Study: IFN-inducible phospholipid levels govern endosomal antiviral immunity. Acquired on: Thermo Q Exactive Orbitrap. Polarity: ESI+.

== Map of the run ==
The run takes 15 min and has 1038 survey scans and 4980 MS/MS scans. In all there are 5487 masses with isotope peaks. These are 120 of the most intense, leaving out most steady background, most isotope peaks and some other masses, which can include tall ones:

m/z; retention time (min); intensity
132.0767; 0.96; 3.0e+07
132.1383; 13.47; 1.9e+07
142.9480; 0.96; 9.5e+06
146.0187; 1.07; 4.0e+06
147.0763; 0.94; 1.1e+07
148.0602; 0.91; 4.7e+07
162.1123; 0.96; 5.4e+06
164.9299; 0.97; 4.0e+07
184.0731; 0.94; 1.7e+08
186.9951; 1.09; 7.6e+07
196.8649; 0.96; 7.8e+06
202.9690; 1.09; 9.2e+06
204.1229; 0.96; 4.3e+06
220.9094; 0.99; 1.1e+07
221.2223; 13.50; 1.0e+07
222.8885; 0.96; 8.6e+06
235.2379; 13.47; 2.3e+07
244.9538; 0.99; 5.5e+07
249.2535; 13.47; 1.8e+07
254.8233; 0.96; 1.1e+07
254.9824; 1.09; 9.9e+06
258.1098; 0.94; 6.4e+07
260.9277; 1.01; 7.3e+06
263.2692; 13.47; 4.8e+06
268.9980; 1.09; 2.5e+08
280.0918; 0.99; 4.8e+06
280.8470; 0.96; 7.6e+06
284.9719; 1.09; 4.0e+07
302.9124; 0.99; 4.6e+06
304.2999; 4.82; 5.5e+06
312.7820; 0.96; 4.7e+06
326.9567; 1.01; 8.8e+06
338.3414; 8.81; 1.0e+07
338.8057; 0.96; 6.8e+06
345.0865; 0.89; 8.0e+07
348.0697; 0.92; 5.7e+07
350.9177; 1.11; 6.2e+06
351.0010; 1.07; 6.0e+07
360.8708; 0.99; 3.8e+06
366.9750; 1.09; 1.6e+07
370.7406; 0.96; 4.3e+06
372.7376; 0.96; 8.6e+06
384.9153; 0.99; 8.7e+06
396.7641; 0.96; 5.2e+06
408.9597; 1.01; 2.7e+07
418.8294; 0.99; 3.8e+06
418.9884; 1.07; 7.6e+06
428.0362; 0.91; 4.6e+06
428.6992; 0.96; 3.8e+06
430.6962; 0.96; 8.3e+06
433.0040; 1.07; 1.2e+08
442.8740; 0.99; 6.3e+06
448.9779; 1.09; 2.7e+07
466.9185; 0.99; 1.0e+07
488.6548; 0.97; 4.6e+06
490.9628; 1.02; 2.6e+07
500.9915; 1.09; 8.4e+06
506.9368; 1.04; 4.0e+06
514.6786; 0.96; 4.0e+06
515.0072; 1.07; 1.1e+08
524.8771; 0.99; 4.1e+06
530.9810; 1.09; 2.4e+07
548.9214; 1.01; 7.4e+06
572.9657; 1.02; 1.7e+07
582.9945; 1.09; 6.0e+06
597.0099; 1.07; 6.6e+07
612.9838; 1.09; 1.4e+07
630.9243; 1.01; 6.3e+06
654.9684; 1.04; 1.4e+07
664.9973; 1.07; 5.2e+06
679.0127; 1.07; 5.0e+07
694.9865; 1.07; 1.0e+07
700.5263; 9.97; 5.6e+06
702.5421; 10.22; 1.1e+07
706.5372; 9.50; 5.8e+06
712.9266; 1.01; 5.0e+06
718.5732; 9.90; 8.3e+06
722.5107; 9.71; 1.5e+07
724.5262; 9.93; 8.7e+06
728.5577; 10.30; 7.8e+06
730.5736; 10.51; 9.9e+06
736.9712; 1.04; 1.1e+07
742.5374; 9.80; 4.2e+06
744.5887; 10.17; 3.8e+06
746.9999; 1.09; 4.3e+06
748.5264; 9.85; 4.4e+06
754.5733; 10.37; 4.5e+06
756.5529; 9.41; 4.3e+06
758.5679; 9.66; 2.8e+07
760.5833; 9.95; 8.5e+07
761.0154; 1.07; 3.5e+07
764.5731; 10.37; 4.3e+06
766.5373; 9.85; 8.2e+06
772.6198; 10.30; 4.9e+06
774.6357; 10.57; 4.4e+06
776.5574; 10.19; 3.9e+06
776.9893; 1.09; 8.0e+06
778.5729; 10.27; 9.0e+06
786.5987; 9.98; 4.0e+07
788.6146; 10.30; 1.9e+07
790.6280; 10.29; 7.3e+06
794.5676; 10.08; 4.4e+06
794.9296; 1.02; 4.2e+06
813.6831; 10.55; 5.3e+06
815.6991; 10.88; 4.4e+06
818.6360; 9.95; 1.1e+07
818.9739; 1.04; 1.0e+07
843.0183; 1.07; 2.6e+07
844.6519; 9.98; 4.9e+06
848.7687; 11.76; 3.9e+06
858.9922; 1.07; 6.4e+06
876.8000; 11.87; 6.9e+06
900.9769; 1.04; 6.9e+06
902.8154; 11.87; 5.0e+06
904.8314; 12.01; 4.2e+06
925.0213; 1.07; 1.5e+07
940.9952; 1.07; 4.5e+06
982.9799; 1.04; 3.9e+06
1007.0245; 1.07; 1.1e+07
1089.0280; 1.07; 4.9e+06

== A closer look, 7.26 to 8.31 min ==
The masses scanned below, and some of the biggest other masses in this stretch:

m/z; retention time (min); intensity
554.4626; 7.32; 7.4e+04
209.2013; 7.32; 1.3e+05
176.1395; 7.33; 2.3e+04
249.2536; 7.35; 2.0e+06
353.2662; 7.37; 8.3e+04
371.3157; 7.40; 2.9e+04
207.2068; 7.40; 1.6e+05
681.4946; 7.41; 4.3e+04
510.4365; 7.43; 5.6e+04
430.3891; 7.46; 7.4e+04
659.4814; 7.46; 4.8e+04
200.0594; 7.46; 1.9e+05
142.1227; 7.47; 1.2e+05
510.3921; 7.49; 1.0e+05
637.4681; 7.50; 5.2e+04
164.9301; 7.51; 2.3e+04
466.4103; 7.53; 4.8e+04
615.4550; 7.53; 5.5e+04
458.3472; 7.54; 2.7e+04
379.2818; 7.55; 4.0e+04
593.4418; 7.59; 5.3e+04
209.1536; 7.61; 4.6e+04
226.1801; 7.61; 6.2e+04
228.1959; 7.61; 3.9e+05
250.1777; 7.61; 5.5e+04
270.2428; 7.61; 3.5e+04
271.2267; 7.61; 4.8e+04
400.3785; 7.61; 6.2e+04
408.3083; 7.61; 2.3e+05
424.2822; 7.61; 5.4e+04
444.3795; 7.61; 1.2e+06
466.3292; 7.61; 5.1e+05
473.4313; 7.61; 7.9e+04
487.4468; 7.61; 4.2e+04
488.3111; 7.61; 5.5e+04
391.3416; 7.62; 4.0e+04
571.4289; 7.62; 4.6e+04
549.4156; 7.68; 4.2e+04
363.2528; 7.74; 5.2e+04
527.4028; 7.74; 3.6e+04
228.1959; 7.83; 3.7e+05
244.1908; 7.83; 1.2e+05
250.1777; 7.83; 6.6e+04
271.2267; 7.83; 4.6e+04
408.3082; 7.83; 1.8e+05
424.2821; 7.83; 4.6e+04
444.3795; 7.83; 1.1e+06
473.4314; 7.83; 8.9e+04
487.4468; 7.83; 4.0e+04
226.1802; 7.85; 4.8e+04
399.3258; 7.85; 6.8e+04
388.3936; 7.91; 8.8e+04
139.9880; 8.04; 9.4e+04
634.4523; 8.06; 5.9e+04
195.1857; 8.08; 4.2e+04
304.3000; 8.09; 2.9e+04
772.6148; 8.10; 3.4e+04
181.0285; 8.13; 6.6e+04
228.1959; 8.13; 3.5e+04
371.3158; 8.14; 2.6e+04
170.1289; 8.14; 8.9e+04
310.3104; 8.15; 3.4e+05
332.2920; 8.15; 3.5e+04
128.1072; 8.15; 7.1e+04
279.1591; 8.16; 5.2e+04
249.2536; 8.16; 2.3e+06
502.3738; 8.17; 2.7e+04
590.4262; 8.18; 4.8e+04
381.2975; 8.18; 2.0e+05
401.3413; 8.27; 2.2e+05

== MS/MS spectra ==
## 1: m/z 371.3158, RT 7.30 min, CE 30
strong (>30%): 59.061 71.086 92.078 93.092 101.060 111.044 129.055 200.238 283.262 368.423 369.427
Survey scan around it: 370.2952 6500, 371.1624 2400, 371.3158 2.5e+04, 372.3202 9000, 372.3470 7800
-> Composition C22H43O4+; not identified further. Some main peaks are unassigned, so the spectrum may be mixed.

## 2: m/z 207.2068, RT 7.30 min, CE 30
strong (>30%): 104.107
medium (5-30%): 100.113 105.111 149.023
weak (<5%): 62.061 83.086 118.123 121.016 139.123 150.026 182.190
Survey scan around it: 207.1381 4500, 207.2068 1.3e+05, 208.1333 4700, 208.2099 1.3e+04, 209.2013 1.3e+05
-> Possibly a dimer of the ion at 104.107. Fragments with one fitting formula: 104.107 C5H14NO+. No formula scored well. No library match.

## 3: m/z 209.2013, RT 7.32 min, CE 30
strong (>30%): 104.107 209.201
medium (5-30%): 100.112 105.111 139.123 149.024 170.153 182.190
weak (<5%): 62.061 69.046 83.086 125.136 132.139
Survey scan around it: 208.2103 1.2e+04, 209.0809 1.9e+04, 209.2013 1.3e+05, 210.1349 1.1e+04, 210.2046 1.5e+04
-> Best ion formula, uncertain: C13H25N2+. This spectrum alone may not be enough to confirm it. Some main peaks are unassigned, so the spectrum may be mixed.

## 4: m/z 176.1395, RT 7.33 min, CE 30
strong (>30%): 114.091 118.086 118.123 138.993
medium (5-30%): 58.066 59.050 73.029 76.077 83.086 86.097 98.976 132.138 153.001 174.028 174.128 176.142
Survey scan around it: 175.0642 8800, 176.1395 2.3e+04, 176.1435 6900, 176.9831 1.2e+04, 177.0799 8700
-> Fragments with one fitting formula: 132.138 C7H18NO+, 118.123 C6H16NO+, 118.086 C5H12NO2+, 114.091 C6H12NO+, 86.097 C5H12N+, 73.029 C3H5O2+. No formula scored well. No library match.

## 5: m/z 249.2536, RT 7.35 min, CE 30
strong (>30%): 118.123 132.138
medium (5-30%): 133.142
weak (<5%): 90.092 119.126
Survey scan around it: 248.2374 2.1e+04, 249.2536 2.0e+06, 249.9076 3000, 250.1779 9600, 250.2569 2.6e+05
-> Fragments with one fitting formula: 132.138 C7H18NO+, 118.123 C6H16NO+. No formula scored well. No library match.

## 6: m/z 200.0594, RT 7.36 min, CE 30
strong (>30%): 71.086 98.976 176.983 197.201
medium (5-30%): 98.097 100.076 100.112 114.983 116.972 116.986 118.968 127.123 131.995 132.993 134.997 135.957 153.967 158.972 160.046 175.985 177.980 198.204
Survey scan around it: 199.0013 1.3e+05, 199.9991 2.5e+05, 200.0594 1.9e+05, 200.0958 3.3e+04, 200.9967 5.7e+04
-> Fragments with one fitting formula: 71.086 C5H11+. No formula scored well. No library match. The spectrum may be mixed.

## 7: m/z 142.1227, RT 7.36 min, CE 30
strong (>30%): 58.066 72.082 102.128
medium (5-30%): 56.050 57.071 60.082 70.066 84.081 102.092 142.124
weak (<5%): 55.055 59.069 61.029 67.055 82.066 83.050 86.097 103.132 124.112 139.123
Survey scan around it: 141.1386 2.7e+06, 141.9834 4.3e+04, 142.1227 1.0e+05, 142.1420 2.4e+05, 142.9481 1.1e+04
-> Likely formula C8H15NO ([M+H]+, ion C8H16NO+). The spectrum may be mixed.
Peak formulas, by exact mass: 56.050 C3H6N+ (C5H10O lost); 57.071 C4H9+ (C4H7NO lost); 58.066 C3H8N+ (C5H8O lost); 60.082 C3H10N+ (C5H6O lost); 70.066 C4H8N+ (C4H8O lost); 72.082 C4H10N+ (C4H6O lost); 84.081 C5H10N+ (C3H6O lost); 86.097 C5H12N+ (C3H4O lost); 102.092 C5H12NO+ (C3H4 lost); 142.124 C8H16NO+ (precursor)

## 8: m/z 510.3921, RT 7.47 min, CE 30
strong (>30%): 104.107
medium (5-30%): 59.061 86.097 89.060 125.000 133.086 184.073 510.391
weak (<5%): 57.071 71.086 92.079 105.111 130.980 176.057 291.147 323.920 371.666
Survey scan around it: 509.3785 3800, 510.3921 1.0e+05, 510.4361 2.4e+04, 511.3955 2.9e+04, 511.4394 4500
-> C26H56NO6P, [M+H]+: LPC O-18:0 or an isomer (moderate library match). The spectrum gives chain length, not branching or attachment site.
Peak formulas, by exact mass: 57.071 C4H9+; 71.086 C5H11+; 86.097 C5H12N+; 104.107 C5H14NO+; 125.000 C2H6O4P+; 184.073 C5H15NO4P+; 510.391 C26H57NO6P+ (precursor)

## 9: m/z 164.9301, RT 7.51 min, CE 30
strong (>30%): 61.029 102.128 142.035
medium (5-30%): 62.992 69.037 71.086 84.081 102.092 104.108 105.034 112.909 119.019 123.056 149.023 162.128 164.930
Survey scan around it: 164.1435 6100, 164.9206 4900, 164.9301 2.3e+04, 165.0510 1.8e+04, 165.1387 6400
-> No formula scored well. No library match. The spectrum may be mixed.

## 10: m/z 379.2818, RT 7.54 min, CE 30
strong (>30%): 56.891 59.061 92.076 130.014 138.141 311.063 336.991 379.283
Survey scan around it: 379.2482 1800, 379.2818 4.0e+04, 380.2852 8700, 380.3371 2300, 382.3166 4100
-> Best ion formula, uncertain: C21H40NaO4+. Another ion of the same compound would help confirm this. Some main peaks are unassigned, so the spectrum may be mixed.

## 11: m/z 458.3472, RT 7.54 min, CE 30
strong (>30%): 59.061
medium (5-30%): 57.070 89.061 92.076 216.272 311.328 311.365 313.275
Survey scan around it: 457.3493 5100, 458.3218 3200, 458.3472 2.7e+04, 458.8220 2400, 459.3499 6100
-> Best ion formula, uncertain: C25H48NO6+. This spectrum alone may not be enough to confirm it. Some main peaks are unassigned, so the spectrum may be mixed.

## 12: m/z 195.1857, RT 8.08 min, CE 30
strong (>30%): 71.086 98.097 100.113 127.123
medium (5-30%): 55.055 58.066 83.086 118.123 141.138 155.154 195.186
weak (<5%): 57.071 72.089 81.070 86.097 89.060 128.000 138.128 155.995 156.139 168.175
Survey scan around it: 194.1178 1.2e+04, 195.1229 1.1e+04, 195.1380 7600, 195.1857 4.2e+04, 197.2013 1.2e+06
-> Composition C12H23N2+; not identified further.
Peak formulas, by exact mass: 55.055 C4H7+ (C8H16N2 lost); 58.066 C3H8N+ (C9H15N lost); 71.086 C5H11+ (C7H12N2 lost); 83.086 C6H11+ (C6H12N2 lost); 98.097 C6H12N+ (C6H11N lost); 100.113 C6H14N+ (C6H9N lost); 127.123 C7H15N2+ (C5H8 lost); 141.138 C8H17N2+ (C4H6 lost); 155.154 C9H19N2+ (C3H4 lost); 195.186 C12H23N2+ (precursor)

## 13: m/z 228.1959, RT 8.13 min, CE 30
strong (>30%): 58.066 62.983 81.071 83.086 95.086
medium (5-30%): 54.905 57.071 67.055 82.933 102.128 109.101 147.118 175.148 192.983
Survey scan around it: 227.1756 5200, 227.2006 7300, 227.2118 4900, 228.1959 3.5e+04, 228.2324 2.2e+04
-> Best ion formula, uncertain: C13H26NO2+.
Peak formulas, by exact mass: 57.071 C4H9+ (C9H17NO2 lost); 58.066 C3H8N+ (C10H18O2 lost); 67.055 C5H7+ (C8H19NO2 lost); 81.071 C6H9+ (C7H17NO2 lost); 83.086 C6H11+ (C7H15NO2 lost); 95.086 C7H11+ (C6H15NO2 lost); 102.128 C6H16N+ (C7H10O2 lost); 109.101 C8H13+ (C5H13NO2 lost); 147.118 C11H15+; 175.148 C13H19+ (2 H2O + NH3 lost)

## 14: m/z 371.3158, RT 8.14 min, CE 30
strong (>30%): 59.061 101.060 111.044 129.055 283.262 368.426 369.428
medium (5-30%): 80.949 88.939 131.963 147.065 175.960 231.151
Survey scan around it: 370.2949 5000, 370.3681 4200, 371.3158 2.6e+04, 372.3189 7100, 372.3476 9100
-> Composition C22H43O4+; not identified further. This scan alone may not settle the call. Some main peaks are unassigned, so the spectrum may be mixed.

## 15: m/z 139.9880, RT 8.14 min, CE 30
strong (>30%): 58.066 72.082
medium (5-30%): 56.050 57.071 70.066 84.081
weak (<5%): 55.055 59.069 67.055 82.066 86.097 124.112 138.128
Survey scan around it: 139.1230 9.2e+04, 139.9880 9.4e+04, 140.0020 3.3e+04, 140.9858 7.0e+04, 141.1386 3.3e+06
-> No formula scored well. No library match.

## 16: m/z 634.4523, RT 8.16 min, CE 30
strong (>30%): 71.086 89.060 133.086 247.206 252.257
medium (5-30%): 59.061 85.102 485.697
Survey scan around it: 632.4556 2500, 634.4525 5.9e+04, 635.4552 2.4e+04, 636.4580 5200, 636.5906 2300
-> Likely Nonoxynol-9, CCCCCCCCCc1ccc(OCCOCCOCCOCCOCCOCCOCCOCCOCCO)cc1 or a close isomer (C33H60O10, [M+NH4]+).
Ranked candidates for C33H60O10 [M+NH4]+: Nonoxynol-9, CCCCCCCCCc1ccc(OCCOCCOCCOCCOCCOCCOCCOCCOCCO)cc1: 35%; not listed: 65%
Peak formulas, by exact mass: 71.086 C5H11+; 85.102 C6H13+; 89.060 C4H9O2+; 133.086 C6H13O3+; 247.206 C17H27O+

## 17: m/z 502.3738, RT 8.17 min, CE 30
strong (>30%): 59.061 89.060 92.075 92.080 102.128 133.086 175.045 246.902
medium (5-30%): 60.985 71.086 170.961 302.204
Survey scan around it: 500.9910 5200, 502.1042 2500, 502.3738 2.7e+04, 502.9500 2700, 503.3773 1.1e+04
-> Best ion formula, uncertain: C27H52NO7+. This scan alone may not settle the call. Some main peaks are unassigned, so the spectrum may be mixed.

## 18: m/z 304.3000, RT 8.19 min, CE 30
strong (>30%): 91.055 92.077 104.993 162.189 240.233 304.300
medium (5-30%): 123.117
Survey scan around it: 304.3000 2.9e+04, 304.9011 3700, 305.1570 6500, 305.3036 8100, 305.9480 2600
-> Best ion formula, uncertain: C21H38N+. This scan alone may not settle the call. Some main peaks are unassigned, so the spectrum may be mixed.

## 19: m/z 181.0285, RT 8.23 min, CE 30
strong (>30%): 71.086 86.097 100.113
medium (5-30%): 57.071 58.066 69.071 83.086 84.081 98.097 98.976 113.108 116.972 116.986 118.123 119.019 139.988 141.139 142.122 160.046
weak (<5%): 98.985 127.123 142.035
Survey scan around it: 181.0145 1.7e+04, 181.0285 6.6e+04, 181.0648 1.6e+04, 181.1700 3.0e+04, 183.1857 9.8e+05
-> Fragments with one fitting formula: 69.071 C5H9+. No formula scored well. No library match. The spectrum may be mixed.

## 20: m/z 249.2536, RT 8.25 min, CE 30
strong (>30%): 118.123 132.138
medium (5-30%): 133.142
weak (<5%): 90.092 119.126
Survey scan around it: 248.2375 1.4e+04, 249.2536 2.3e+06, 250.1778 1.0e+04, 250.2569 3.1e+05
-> Fragments with one fitting formula: 132.138 C7H18NO+, 118.123 C6H16NO+. No formula scored well. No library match.

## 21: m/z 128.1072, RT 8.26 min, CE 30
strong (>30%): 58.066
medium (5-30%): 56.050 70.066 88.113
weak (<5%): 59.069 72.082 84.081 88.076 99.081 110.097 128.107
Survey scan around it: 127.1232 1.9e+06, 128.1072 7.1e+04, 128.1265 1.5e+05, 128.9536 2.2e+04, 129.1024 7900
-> Likely formula C7H13NO ([M+H]+, ion C7H14NO+). The spectrum may be mixed.
Peak formulas, by exact mass: 56.050 C3H6N+ (C4H8O lost); 58.066 C3H8N+ (C4H6O lost); 70.066 C4H8N+ (C3H6O lost); 72.082 C4H10N+ (C3H4O lost); 128.107 C7H14NO+ (precursor)

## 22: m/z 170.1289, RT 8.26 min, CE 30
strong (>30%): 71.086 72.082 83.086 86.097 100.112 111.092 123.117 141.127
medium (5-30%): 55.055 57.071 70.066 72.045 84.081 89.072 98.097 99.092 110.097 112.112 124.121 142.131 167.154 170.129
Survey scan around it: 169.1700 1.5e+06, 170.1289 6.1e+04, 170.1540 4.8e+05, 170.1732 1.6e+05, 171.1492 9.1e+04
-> Best ion formula, uncertain: C8H16N3O+. The spectrum may be mixed.
Peak formulas, by exact mass: 55.055 C4H7+ (C4H9N3O lost); 57.071 C4H9+ (C4H7N3O lost); 70.066 C4H8N+ (C4H8N2O lost); 71.086 C5H11+ (C3H5N3O lost); 72.045 C3H6NO+ (C5H10N2 lost); 72.082 C4H10N+ (C4H6N2O lost); 83.086 C6H11+ (C2H5N3O lost); 84.081 C5H10N+ (C3H6N2O lost); 86.097 C5H12N+ (C3H4N2O lost); 89.072 C3H9N2O+ (C5H7N lost); 98.097 C6H12N+ (C2H4N2O lost); 99.092 C5H11N2+ (C3H5NO lost); 100.112 C6H14N+ (C2H2N2O lost); 110.097 C7H12N+ (CH4N2O lost); 111.092 C6H11N2+ (C2H5NO lost); 112.112 C7H14N+ (CH2N2O lost); 170.129 C8H16N3O+ (precursor)

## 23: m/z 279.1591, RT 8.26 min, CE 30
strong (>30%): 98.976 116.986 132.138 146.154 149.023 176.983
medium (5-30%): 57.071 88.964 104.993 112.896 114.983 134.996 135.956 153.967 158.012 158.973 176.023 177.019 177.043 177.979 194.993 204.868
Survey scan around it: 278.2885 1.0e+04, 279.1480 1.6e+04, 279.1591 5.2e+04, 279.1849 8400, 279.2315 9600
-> Composition C16H23O4+; not identified further. Some main peaks are unassigned, so the spectrum may be mixed. The spectrum may be mixed.

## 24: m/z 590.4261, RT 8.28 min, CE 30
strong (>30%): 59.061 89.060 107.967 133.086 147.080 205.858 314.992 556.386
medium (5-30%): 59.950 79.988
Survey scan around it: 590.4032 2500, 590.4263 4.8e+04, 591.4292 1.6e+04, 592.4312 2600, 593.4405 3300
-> Best ion formula, uncertain: C31H60NO9+.
Peak formulas, by exact mass: 556.386 C30H54NO8+

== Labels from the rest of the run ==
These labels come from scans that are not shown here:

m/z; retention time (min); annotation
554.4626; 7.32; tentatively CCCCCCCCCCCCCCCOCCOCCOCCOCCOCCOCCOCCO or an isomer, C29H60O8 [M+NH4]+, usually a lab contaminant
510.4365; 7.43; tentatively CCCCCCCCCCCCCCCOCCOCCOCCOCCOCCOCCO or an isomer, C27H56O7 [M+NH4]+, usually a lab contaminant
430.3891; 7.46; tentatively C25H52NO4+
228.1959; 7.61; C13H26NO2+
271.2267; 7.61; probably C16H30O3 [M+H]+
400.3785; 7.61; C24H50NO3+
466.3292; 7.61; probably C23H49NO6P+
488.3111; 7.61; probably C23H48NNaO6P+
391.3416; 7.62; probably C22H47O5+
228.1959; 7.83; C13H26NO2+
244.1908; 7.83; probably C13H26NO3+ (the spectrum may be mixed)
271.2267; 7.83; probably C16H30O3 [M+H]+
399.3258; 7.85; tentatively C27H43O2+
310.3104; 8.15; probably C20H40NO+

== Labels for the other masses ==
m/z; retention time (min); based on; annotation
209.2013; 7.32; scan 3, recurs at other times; tentatively C13H25N2+ (the spectrum may be mixed) (perhaps background, or a peak's tail)
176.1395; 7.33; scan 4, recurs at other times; unlabelled (perhaps background, or a peak's tail)
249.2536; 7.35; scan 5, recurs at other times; unlabelled (perhaps background, or a peak's tail)
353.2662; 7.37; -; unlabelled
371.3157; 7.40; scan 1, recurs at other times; probably C22H43O4+ (the spectrum may be mixed) (perhaps background, or a peak's tail)
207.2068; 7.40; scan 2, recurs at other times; unlabelled (perhaps background, or a peak's tail)
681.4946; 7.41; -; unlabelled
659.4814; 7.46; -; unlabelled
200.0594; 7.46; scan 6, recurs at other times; unlabelled (perhaps background, or a peak's tail)
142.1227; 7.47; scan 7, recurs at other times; probably C8H15NO [M+H]+ (the spectrum may be mixed) (perhaps background, or a peak's tail)
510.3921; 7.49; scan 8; tentatively LPC O-18:0 or an isomer, C26H56NO6P [M+H]+
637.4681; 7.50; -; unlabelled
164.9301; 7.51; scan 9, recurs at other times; unlabelled (perhaps background, or a peak's tail)
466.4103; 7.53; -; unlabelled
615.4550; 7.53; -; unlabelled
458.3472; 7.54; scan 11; tentatively C25H48NO6+ (the spectrum may be mixed)
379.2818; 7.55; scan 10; tentatively C21H40NaO4+ (the spectrum may be mixed)
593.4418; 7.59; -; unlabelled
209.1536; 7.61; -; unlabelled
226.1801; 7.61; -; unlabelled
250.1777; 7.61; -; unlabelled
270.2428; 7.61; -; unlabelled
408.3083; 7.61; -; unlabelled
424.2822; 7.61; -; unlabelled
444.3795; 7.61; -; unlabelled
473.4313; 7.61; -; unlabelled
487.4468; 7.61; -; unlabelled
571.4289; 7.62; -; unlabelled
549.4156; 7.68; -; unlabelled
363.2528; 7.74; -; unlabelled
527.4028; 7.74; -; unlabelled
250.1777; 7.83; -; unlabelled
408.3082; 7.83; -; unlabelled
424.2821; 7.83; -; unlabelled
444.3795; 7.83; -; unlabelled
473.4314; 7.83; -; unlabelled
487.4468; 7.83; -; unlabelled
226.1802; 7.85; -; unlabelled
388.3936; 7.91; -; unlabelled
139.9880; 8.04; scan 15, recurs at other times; unlabelled (perhaps background, or a peak's tail)
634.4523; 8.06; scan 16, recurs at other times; likely Nonoxynol-9 or an isomer, C33H60O10 [M+NH4]+, usually a lab contaminant (perhaps background, or a peak's tail)
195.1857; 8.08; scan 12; C12H23N2+
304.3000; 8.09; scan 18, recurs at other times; tentatively C21H38N+ (the spectrum may be mixed) (perhaps background, or a peak's tail)
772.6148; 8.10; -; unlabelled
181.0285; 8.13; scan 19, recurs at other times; unlabelled (perhaps background, or a peak's tail)
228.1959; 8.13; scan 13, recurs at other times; tentatively C13H26NO2+ (perhaps background, or a peak's tail)
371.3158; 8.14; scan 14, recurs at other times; probably C22H43O4+ (the spectrum may be mixed) (perhaps background, or a peak's tail)
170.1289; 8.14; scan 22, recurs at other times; tentatively C8H16N3O+ (the spectrum may be mixed) (perhaps background, or a peak's tail)
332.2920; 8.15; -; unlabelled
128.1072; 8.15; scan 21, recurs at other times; probably C7H13NO [M+H]+ (the spectrum may be mixed) (perhaps background, or a peak's tail)
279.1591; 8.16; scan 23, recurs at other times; probably C16H23O4+ (the spectrum may be mixed) (perhaps background, or a peak's tail)
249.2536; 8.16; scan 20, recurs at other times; unlabelled (perhaps background, or a peak's tail)
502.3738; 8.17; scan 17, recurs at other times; tentatively C27H52NO7+ (the spectrum may be mixed) (perhaps background, or a peak's tail)
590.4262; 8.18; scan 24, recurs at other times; tentatively C31H60NO9+ (perhaps background, or a peak's tail)
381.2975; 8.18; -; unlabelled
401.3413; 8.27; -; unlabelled